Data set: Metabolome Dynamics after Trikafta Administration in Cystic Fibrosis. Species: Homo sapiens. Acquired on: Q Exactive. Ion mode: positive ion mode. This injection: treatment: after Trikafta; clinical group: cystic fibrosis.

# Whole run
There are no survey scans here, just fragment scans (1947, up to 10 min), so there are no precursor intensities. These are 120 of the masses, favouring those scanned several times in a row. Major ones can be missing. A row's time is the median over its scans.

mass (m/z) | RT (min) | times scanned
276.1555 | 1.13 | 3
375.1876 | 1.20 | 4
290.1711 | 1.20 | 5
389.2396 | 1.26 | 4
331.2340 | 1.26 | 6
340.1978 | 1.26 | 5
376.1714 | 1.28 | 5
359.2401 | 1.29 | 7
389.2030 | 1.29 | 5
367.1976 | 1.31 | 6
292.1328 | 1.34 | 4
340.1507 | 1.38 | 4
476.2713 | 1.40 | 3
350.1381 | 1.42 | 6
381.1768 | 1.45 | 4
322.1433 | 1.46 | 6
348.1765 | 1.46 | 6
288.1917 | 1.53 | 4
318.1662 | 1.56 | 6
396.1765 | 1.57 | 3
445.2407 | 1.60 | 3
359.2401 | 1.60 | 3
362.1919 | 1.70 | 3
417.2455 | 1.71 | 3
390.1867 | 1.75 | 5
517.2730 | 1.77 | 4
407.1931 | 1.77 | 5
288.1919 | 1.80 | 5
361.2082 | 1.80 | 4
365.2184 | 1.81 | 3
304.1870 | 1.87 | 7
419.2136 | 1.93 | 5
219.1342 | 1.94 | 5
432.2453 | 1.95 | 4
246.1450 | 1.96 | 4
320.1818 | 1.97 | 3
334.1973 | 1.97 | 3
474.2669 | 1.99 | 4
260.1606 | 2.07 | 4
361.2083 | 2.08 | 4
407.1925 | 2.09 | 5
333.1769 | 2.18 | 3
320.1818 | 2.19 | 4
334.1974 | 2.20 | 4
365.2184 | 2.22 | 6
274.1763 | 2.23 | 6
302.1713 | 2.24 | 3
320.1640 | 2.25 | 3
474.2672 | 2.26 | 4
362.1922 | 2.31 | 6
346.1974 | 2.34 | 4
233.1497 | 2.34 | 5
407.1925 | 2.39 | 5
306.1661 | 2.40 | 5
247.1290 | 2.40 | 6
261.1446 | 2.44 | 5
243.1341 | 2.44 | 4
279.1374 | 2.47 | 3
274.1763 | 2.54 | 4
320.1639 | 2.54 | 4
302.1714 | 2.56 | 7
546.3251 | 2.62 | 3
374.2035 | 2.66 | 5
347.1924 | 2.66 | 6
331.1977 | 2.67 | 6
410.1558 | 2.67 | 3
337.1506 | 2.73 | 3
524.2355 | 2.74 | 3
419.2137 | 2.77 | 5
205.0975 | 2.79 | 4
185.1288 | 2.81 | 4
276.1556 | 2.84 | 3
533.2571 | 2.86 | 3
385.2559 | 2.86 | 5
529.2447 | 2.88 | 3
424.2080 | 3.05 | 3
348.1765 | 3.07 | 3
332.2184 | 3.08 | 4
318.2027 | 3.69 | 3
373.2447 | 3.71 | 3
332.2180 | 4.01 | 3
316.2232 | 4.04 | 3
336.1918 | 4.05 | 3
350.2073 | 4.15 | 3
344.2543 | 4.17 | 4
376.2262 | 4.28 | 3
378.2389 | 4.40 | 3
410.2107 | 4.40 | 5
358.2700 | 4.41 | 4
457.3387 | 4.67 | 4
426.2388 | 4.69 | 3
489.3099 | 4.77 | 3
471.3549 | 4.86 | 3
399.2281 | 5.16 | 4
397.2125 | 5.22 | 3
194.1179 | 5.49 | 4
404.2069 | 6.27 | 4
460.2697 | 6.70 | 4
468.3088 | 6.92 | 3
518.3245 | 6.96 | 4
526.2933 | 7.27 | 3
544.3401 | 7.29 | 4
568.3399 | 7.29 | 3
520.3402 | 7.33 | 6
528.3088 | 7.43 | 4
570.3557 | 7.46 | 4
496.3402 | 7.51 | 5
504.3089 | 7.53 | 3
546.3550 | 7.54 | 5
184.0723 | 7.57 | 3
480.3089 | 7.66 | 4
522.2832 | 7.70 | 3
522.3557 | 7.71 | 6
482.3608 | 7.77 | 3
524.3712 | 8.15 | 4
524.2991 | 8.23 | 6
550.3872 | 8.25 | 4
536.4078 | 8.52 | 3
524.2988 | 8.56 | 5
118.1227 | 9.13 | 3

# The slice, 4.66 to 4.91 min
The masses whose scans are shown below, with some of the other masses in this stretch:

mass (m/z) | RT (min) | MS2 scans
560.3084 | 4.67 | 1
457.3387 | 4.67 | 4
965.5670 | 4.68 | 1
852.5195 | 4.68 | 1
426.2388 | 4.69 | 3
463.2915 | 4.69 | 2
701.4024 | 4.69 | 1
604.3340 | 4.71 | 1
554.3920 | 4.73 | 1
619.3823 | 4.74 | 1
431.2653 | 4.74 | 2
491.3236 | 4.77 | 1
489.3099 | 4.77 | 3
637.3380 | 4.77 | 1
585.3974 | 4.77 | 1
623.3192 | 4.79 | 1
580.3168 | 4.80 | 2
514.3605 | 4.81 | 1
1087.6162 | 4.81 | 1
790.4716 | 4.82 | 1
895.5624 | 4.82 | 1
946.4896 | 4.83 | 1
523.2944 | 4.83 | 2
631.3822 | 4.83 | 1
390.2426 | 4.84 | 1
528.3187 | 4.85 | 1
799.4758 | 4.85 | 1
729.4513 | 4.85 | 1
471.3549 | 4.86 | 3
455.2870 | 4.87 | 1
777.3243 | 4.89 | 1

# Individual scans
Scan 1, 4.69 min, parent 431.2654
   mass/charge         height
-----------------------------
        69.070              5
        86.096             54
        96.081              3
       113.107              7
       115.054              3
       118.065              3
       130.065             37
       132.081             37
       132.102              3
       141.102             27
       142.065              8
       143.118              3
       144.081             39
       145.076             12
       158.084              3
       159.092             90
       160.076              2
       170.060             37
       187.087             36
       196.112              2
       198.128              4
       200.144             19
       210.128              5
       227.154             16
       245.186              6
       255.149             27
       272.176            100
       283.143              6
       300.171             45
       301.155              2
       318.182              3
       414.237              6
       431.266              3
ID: Tentatively CCC(C)C(NC(=O)C(N)Cc1c[nH]c2ccccc12)C(=O)NC(CC(C)C)C(=O)O or a related isomer (C23H34N4O4, [M+H]+).
Structure candidates for C23H34N4O4 [M+H]+, most likely first: CCC(C)C(NC(=O)C(N)Cc1c[nH]c2ccccc12)C(=O)NC(CC(C)C)C(=O)O, p=0.13 | CCC(C)C(NC(=O)C(CC(C)C)NC(=O)C(N)Cc1c[nH]c2ccccc12)C(=O)O, p=0.11 | CCC(C)C(NC(=O)C(NC(=O)C(N)Cc1c[nH]c2ccccc12)C(C)CC)C(=O)O, p=0.09 | CC(C)CC(NC(=O)C(CC(C)C)NC(=O)C(N)Cc1c[nH]c2ccccc12)C(=O)O, p=0.09 | something else, p=0.58
Assigned peaks: 69.070 = C5H9+ | 86.096 = C5H12N+ | 113.107 = C6H13N2+ | 130.065 = C9H8N+ | 132.081 = C9H10N+ | 141.102 = C7H13N2O+ | 142.065 = C10H8N+ | 144.081 = C10H10N+ | 145.076 = C9H9N2+ | 159.092 = C10H11N2+ | 170.060 = C11H8NO+ | 187.087 = C11H11N2O+ | 198.128 = C14H16N+ | 200.144 = C14H18N+ | 210.128 = C15H16N+ | 227.154 = C15H19N2+ | 245.186 = C12H25N2O3+ | 255.149 = C16H19N2O+ | 272.176 = C16H22N3O+ | 283.143 = C17H19N2O2+ | 300.171 = C17H22N3O2+ | 431.266 = C23H35N4O4+ precursor

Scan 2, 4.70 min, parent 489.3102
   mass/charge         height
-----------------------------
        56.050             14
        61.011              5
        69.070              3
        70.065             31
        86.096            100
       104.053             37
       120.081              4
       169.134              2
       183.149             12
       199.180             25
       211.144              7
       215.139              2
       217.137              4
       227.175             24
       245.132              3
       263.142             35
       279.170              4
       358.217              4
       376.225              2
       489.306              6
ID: Ion formula probably C23H45N4O5S+.
Assigned peaks: 56.050 = C3H6N+ | 61.011 = C2H5S+ | 70.065 = C4H8N+ | 86.096 = C5H12N+ | 104.053 = C4H10NS+ | 120.081 = C8H10N+ | 183.149 = C10H19N2O+ | 199.180 = C11H23N2O+ | 211.144 = C11H19N2O2+ | 227.175 = C12H23N2O2+ | 279.170 = C15H23N2O3+ | 489.306 = C23H45N4O5S+ precursor

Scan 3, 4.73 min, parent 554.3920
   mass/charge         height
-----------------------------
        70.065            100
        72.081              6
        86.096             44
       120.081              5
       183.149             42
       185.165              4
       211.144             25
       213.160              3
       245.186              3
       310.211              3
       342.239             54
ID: C28H52N5O6+; most likely C28H51N5O6 as [M+H]+. No structure assigned.
Assigned peaks: 70.065 = C4H8N+ | 72.081 = C4H10N+ | 86.096 = C5H12N+ | 120.081 = C8H10N+ | 183.149 = C10H19N2O+ | 211.144 = C11H19N2O2+ | 342.239 = C17H32N3O4+

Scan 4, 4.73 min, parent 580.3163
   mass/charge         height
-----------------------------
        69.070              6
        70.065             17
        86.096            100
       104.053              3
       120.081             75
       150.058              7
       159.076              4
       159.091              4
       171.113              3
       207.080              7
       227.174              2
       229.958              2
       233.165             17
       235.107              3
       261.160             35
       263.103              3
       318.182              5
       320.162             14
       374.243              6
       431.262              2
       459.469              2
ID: C28H46N5O6S+; most likely C28H45N5O6S as [M+H]+. No structure assigned.
Structure candidates for C28H45N5O6S [M+H]+, most likely first: CCC(C)C(N)C(=O)NC(Cc1ccccc1)C(=O)NCC(=O)NC(CC(C)C)C(=O)NC(CCSC)C(=O)O (in silico), p=0.13 | something else, p=0.87
Assigned peaks: 69.070 = C5H9+ | 70.065 = C4H8N+ | 86.096 = C5H12N+ | 120.081 = C8H10N+ | 150.058 = C5H12NO2S+ | 233.165 = C14H21N2O+ | 261.160 = C15H21N2O2+ | 318.182 = C17H24N3O3+ | 320.162 = C18H24O5+• | 374.243 = C21H32N3O3+

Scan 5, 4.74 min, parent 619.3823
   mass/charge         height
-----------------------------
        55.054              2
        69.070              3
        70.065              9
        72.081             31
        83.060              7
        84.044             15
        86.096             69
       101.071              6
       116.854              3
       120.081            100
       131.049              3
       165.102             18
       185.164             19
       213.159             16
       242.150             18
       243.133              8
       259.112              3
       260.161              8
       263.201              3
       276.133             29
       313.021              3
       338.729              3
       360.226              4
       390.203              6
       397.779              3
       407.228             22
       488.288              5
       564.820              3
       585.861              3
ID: C31H51N6O7+; most likely C31H50N6O7 as [M+H]+. No structure assigned.
Assigned peaks: 70.065 = C4H8N+ | 72.081 = C4H10N+ | 83.060 = C4H7N2+ | 84.044 = C4H6NO+ | 86.096 = C5H12N+ | 101.071 = C4H9N2O+ | 120.081 = C8H10N+ | 165.102 = C9H13N2O+ | 185.164 = C10H21N2O+ | 213.159 = C11H21N2O2+ | 242.150 = C11H20N3O3+ | 243.133 = C11H19N2O4+ | 260.161 = C11H22N3O4+ | 276.133 = C12H16N6O2+• | 390.203 = C20H28N3O5+ | 407.228 = C20H31N4O5+

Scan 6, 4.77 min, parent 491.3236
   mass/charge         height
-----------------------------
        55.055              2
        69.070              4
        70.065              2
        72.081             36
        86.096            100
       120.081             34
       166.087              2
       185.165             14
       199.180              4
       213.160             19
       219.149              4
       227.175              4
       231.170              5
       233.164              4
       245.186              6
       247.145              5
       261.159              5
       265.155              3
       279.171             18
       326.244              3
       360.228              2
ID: C26H43N4O5+; most likely C26H42N4O5 as [M+H]+. No structure assigned. Class: Polypeptides.
Assigned peaks: 69.070 = C5H9+ | 72.081 = C4H10N+ | 86.096 = C5H12N+ | 120.081 = C8H10N+ | 185.165 = C10H21N2O+ | 213.160 = C11H21N2O2+ | 231.170 = C11H23N2O3+ | 233.164 = C14H21N2O+ | 245.186 = C12H25N2O3+ | 261.159 = C15H21N2O2+ | 279.171 = C15H23N2O3+

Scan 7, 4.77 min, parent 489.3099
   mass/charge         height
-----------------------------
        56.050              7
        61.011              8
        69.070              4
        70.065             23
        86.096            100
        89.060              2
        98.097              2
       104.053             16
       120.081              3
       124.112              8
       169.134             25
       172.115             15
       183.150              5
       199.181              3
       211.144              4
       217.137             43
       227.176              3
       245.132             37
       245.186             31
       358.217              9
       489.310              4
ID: C23H45N4O5S+; most likely C23H44N4O5S as [M+H]+. No structure assigned. This scan alone may not settle the call.
Assigned peaks: 56.050 = C3H6N+ | 61.011 = C2H5S+ | 69.070 = C5H9+ | 70.065 = C4H8N+ | 86.096 = C5H12N+ | 104.053 = C4H10NS+ | 124.112 = C8H14N+ | 169.134 = C9H17N2O+ | 172.115 = C9H18NS+ | 183.150 = C10H19N2O+ | 211.144 = C11H19N2O2+ | 217.137 = C10H21N2OS+ | 245.186 = C12H25N2O3+ | 358.217 = C17H32N3O3S+ | 489.310 = C23H45N4O5S+ precursor

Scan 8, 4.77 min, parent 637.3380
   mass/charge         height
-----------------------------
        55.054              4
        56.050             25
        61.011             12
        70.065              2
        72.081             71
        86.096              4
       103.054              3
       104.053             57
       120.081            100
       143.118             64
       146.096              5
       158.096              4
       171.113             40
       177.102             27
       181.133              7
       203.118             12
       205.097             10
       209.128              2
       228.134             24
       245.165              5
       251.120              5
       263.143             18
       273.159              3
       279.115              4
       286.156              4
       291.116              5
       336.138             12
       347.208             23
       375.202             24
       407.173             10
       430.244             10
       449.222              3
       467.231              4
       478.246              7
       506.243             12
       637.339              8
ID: Ion formula probably C30H49N6O7S+.
Structure candidates for C30H48N6O7S [M+H]+, most likely first: CSCCC(NC(=O)C(CC(C)C)NC(=O)CNC(=O)C(NC(=O)C(Cc1ccccc1)NC(=O)C(C)N)C(C)C)C(=O)O, p=0.12 | CSCCC(NC(=O)C(CC(C)C)NC(=O)CNC(=O)C(CC(C)C)NC(=O)CN)C(=O)NC(Cc1ccccc1)C(=O)O (in silico), p=0.05 | something else, p=0.83
Assigned peaks: 56.050 = C3H6N+ | 61.011 = C2H5S+ | 72.081 = C4H10N+ | 86.096 = C5H12N+ | 104.053 = C4H10NS+ | 120.081 = C8H10N+ | 143.118 = C7H15N2O+ | 146.096 = C10H12N+ | 158.096 = C11H12N+ | 171.113 = C8H15N2O2+ | 177.102 = C10H13N2O+ | 181.133 = C10H17N2O+ | 203.118 = C12H15N2O+ | 205.097 = C11H13N2O2+ | 228.134 = C10H18N3O3+ | 245.165 = C15H21N2O+ | 251.120 = C13H19N2OS+ | 291.116 = C15H19N2O2S+ | 407.173 = C16H29N3O7S+• | 430.244 = C22H32N5O4+ | 467.231 = C22H35N4O5S+ | 506.243 = C24H36N5O5S+ | 637.339 = C30H49N6O7S+ precursor

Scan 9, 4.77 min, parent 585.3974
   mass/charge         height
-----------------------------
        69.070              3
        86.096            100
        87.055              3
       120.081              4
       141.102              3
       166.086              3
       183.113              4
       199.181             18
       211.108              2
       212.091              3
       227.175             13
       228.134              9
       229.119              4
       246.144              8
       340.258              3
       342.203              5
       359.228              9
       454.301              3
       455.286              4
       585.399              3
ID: C28H53N6O7+; most likely C28H52N6O7 as [M+H]+. No structure assigned.
Assigned peaks: 86.096 = C5H12N+ | 120.081 = C8H10N+ | 199.181 = C11H23N2O+ | 227.175 = C12H23N2O2+ | 228.134 = C10H18N3O3+ | 246.144 = C10H20N3O4+ | 342.203 = C16H28N3O5+ | 359.228 = C16H31N4O5+ | 455.286 = C22H39N4O6+ | 585.399 = C28H53N6O7+ precursor

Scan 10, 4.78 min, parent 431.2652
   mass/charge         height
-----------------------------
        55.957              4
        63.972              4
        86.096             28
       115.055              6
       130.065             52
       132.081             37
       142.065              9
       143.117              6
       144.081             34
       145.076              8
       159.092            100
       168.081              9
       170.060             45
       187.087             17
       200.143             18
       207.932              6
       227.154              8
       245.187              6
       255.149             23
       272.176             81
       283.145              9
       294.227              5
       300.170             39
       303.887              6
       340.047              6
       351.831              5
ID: Tentatively CCC(C)C(NC(=O)C(N)Cc1c[nH]c2ccccc12)C(=O)NC(CC(C)C)C(=O)O or a related isomer (C23H34N4O4, [M+H]+).
Structure candidates for C23H34N4O4 [M+H]+, most likely first: CCC(C)C(NC(=O)C(N)Cc1c[nH]c2ccccc12)C(=O)NC(CC(C)C)C(=O)O, p=0.13 | CCC(C)C(NC(=O)C(CC(C)C)NC(=O)C(N)Cc1c[nH]c2ccccc12)C(=O)O, p=0.11 | CCC(C)C(NC(=O)C(NC(=O)C(N)Cc1c[nH]c2ccccc12)C(C)CC)C(=O)O, p=0.09 | CC(C)CC(NC(=O)C(CC(C)C)NC(=O)C(N)Cc1c[nH]c2ccccc12)C(=O)O, p=0.09 | something else, p=0.58
Assigned peaks: 86.096 = C5H12N+ | 115.055 = C9H7+ | 130.065 = C9H8N+ | 132.081 = C9H10N+ | 142.065 = C10H8N+ | 143.117 = C7H15N2O+ | 144.081 = C10H10N+ | 145.076 = C9H9N2+ | 159.092 = C10H11N2+ | 168.081 = C12H10N+ | 170.060 = C11H8NO+ | 187.087 = C11H11N2O+ | 200.143 = C14H18N+ | 227.154 = C15H19N2+ | 255.149 = C16H19N2O+ | 272.176 = C16H22N3O+ | 283.145 = C17H19N2O2+ | 300.170 = C17H22N3O2+

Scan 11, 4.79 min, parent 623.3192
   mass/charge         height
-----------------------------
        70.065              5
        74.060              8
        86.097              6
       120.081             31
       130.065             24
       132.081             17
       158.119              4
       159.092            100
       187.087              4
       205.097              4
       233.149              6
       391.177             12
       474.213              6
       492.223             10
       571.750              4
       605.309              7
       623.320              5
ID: C32H43N6O7+; most likely C32H42N6O7 as [M+H]+. No structure assigned. Class: Polypeptides.
Structure candidates for C32H42N6O7 [M+H]+, most likely first: CCC(C)C(NC(=O)C(NC(=O)C(Cc1c[nH]c2ccccc12)NC(=O)CNC(=O)C(N)Cc1ccccc1)C(C)O)C(=O)O (in silico), p=0.05 | CC(C)CC(NC(=O)C(NC(=O)C(Cc1ccccc1)NC(=O)CNC(=O)C(N)Cc1c[nH]c2ccccc12)C(C)O)C(=O)O (in silico), p=0.03 | CC(C)CC(NC(=O)C(NC(=O)CNC(=O)C(Cc1ccccc1)NC(=O)C(N)Cc1c[nH]c2ccccc12)C(C)O)C(=O)O (in silico), p=0.03 | CC(C)CC(NC(=O)C(NC(=O)C(Cc1c[nH]c2ccccc12)NC(=O)CNC(=O)C(N)Cc1ccccc1)C(C)O)C(=O)O (in silico), p=0.03 | something else, p=0.86
Assigned peaks: 70.065 = C4H8N+ | 74.060 = C3H8NO+ | 86.097 = C5H12N+ | 120.081 = C8H10N+ | 130.065 = C9H8N+ | 132.081 = C9H10N+ | 159.092 = C10H11N2+ | 187.087 = C11H11N2O+ | 205.097 = C11H13N2O2+ | 233.149 = C10H21N2O4+ | 391.177 = C22H23N4O3+ | 474.213 = C26H28N5O4+ | 492.223 = C26H30N5O5+ | 605.309 = C32H41N6O6+ | 623.320 = C32H43N6O7+ precursor

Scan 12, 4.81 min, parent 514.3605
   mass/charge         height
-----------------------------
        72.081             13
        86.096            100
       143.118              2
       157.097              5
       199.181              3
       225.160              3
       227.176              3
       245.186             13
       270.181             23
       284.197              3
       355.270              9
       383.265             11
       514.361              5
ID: C25H48N5O6+; most likely C25H47N5O6 as [M+H]+. No structure assigned.
Assigned peaks: 72.081 = C4H10N+ | 86.096 = C5H12N+ | 157.097 = C7H13N2O2+ | 245.186 = C12H25N2O3+ | 270.181 = C13H24N3O3+ | 355.270 = C18H35N4O3+ | 383.265 = C19H35N4O4+ | 514.361 = C25H48N5O6+ precursor

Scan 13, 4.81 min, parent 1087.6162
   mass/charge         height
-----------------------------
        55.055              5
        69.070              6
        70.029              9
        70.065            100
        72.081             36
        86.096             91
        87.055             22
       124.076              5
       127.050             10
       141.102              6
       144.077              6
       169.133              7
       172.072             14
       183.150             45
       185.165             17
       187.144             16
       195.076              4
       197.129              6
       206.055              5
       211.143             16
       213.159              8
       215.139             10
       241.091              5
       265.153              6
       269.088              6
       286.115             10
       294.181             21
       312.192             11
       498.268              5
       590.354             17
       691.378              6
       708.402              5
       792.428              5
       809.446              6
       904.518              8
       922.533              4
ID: Fragments with one fitting formula: 172.072 C6H10N3O3+, 169.133 C9H17N2O+, 144.077 C5H10N3O2+, 141.102 C7H13N2O+, 127.050 C5H7N2O2+, 124.076 C7H10NO+, 87.055 C3H7N2O+, 86.096 C5H12N+, 72.081 C4H10N+, 70.065 C4H8N+, 70.029 C3H4NO+, 69.070 C5H9+. Often a marker: 86.096 (leucine or isoleucine immonium), 70.065 (proline immonium); isomers are possible.

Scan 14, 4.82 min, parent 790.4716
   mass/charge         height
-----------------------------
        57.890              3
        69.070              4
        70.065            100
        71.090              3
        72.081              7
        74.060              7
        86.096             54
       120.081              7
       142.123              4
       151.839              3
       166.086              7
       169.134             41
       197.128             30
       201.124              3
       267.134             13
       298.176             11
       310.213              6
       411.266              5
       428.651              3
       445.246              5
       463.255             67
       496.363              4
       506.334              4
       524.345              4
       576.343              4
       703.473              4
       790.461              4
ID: Fragments with one fitting formula: 169.134 C9H17N2O+, 120.081 C8H10N+, 86.096 C5H12N+, 74.060 C3H8NO+, 72.081 C4H10N+, 70.065 C4H8N+. Often a marker: 86.096 (leucine or isoleucine immonium), 70.065 (proline immonium); isomers are possible.

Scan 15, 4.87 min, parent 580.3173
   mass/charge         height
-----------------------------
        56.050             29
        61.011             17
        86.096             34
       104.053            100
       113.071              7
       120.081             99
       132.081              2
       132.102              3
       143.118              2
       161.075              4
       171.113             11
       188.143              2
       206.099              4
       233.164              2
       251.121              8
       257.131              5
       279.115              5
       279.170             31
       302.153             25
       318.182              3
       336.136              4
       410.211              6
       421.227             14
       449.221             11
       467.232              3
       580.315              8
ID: C28H46N5O6S+; most likely C28H45N5O6S as [M+H]+. No structure assigned.
Assigned peaks: 56.050 = C3H6N+ | 61.011 = C2H5S+ | 86.096 = C5H12N+ | 104.053 = C4H10NS+ | 113.071 = C5H9N2O+ | 120.081 = C8H10N+ | 161.075 = C6H13N2OS+ | 171.113 = C8H15N2O2+ | 251.121 = C13H19N2OS+ | 257.131 = C12H21N2O2S+ | 279.115 = C14H19N2O2S+ | 279.170 = C15H23N2O3+ | 302.153 = C13H24N3O3S+ | 410.211 = C20H32N3O4S+ | 421.227 = C21H33N4O3S+ | 449.221 = C22H33N4O4S+ | 580.315 = C28H46N5O6S+ precursor

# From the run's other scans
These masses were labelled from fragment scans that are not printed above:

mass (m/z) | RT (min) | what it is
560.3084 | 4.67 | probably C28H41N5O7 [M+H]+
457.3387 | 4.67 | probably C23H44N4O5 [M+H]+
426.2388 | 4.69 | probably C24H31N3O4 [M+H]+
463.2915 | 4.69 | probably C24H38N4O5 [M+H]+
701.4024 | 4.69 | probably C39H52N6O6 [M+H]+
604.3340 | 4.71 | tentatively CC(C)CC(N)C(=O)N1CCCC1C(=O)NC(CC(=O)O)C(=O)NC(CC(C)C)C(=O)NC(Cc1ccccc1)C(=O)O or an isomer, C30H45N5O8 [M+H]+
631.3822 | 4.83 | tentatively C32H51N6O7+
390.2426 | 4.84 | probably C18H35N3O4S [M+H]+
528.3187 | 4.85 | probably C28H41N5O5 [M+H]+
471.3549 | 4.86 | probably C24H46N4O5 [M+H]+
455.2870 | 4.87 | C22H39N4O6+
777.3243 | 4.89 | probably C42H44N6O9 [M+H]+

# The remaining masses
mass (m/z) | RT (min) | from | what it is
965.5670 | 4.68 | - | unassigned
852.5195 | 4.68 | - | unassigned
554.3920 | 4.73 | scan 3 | probably C28H51N5O6 [M+H]+
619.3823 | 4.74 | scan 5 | probably C31H50N6O7 [M+H]+
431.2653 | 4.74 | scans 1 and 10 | tentatively CCC(C)C(NC(=O)C(N)Cc1c[nH]c2ccccc12)C(=O)NC(CC(C)C)C(=O)O or an isomer, C23H34N4O4 [M+H]+
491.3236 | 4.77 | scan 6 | probably C26H42N4O5 [M+H]+
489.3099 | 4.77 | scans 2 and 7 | probably C23H44N4O5S [M+H]+
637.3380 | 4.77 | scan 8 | tentatively C30H49N6O7S+
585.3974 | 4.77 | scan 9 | probably C28H52N6O7 [M+H]+
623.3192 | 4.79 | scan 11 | probably C32H42N6O7 [M+H]+
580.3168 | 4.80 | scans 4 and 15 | probably C28H45N5O6S [M+H]+
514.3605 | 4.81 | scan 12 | probably C25H47N5O6 [M+H]+
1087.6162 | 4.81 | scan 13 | unassigned
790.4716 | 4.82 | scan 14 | unassigned
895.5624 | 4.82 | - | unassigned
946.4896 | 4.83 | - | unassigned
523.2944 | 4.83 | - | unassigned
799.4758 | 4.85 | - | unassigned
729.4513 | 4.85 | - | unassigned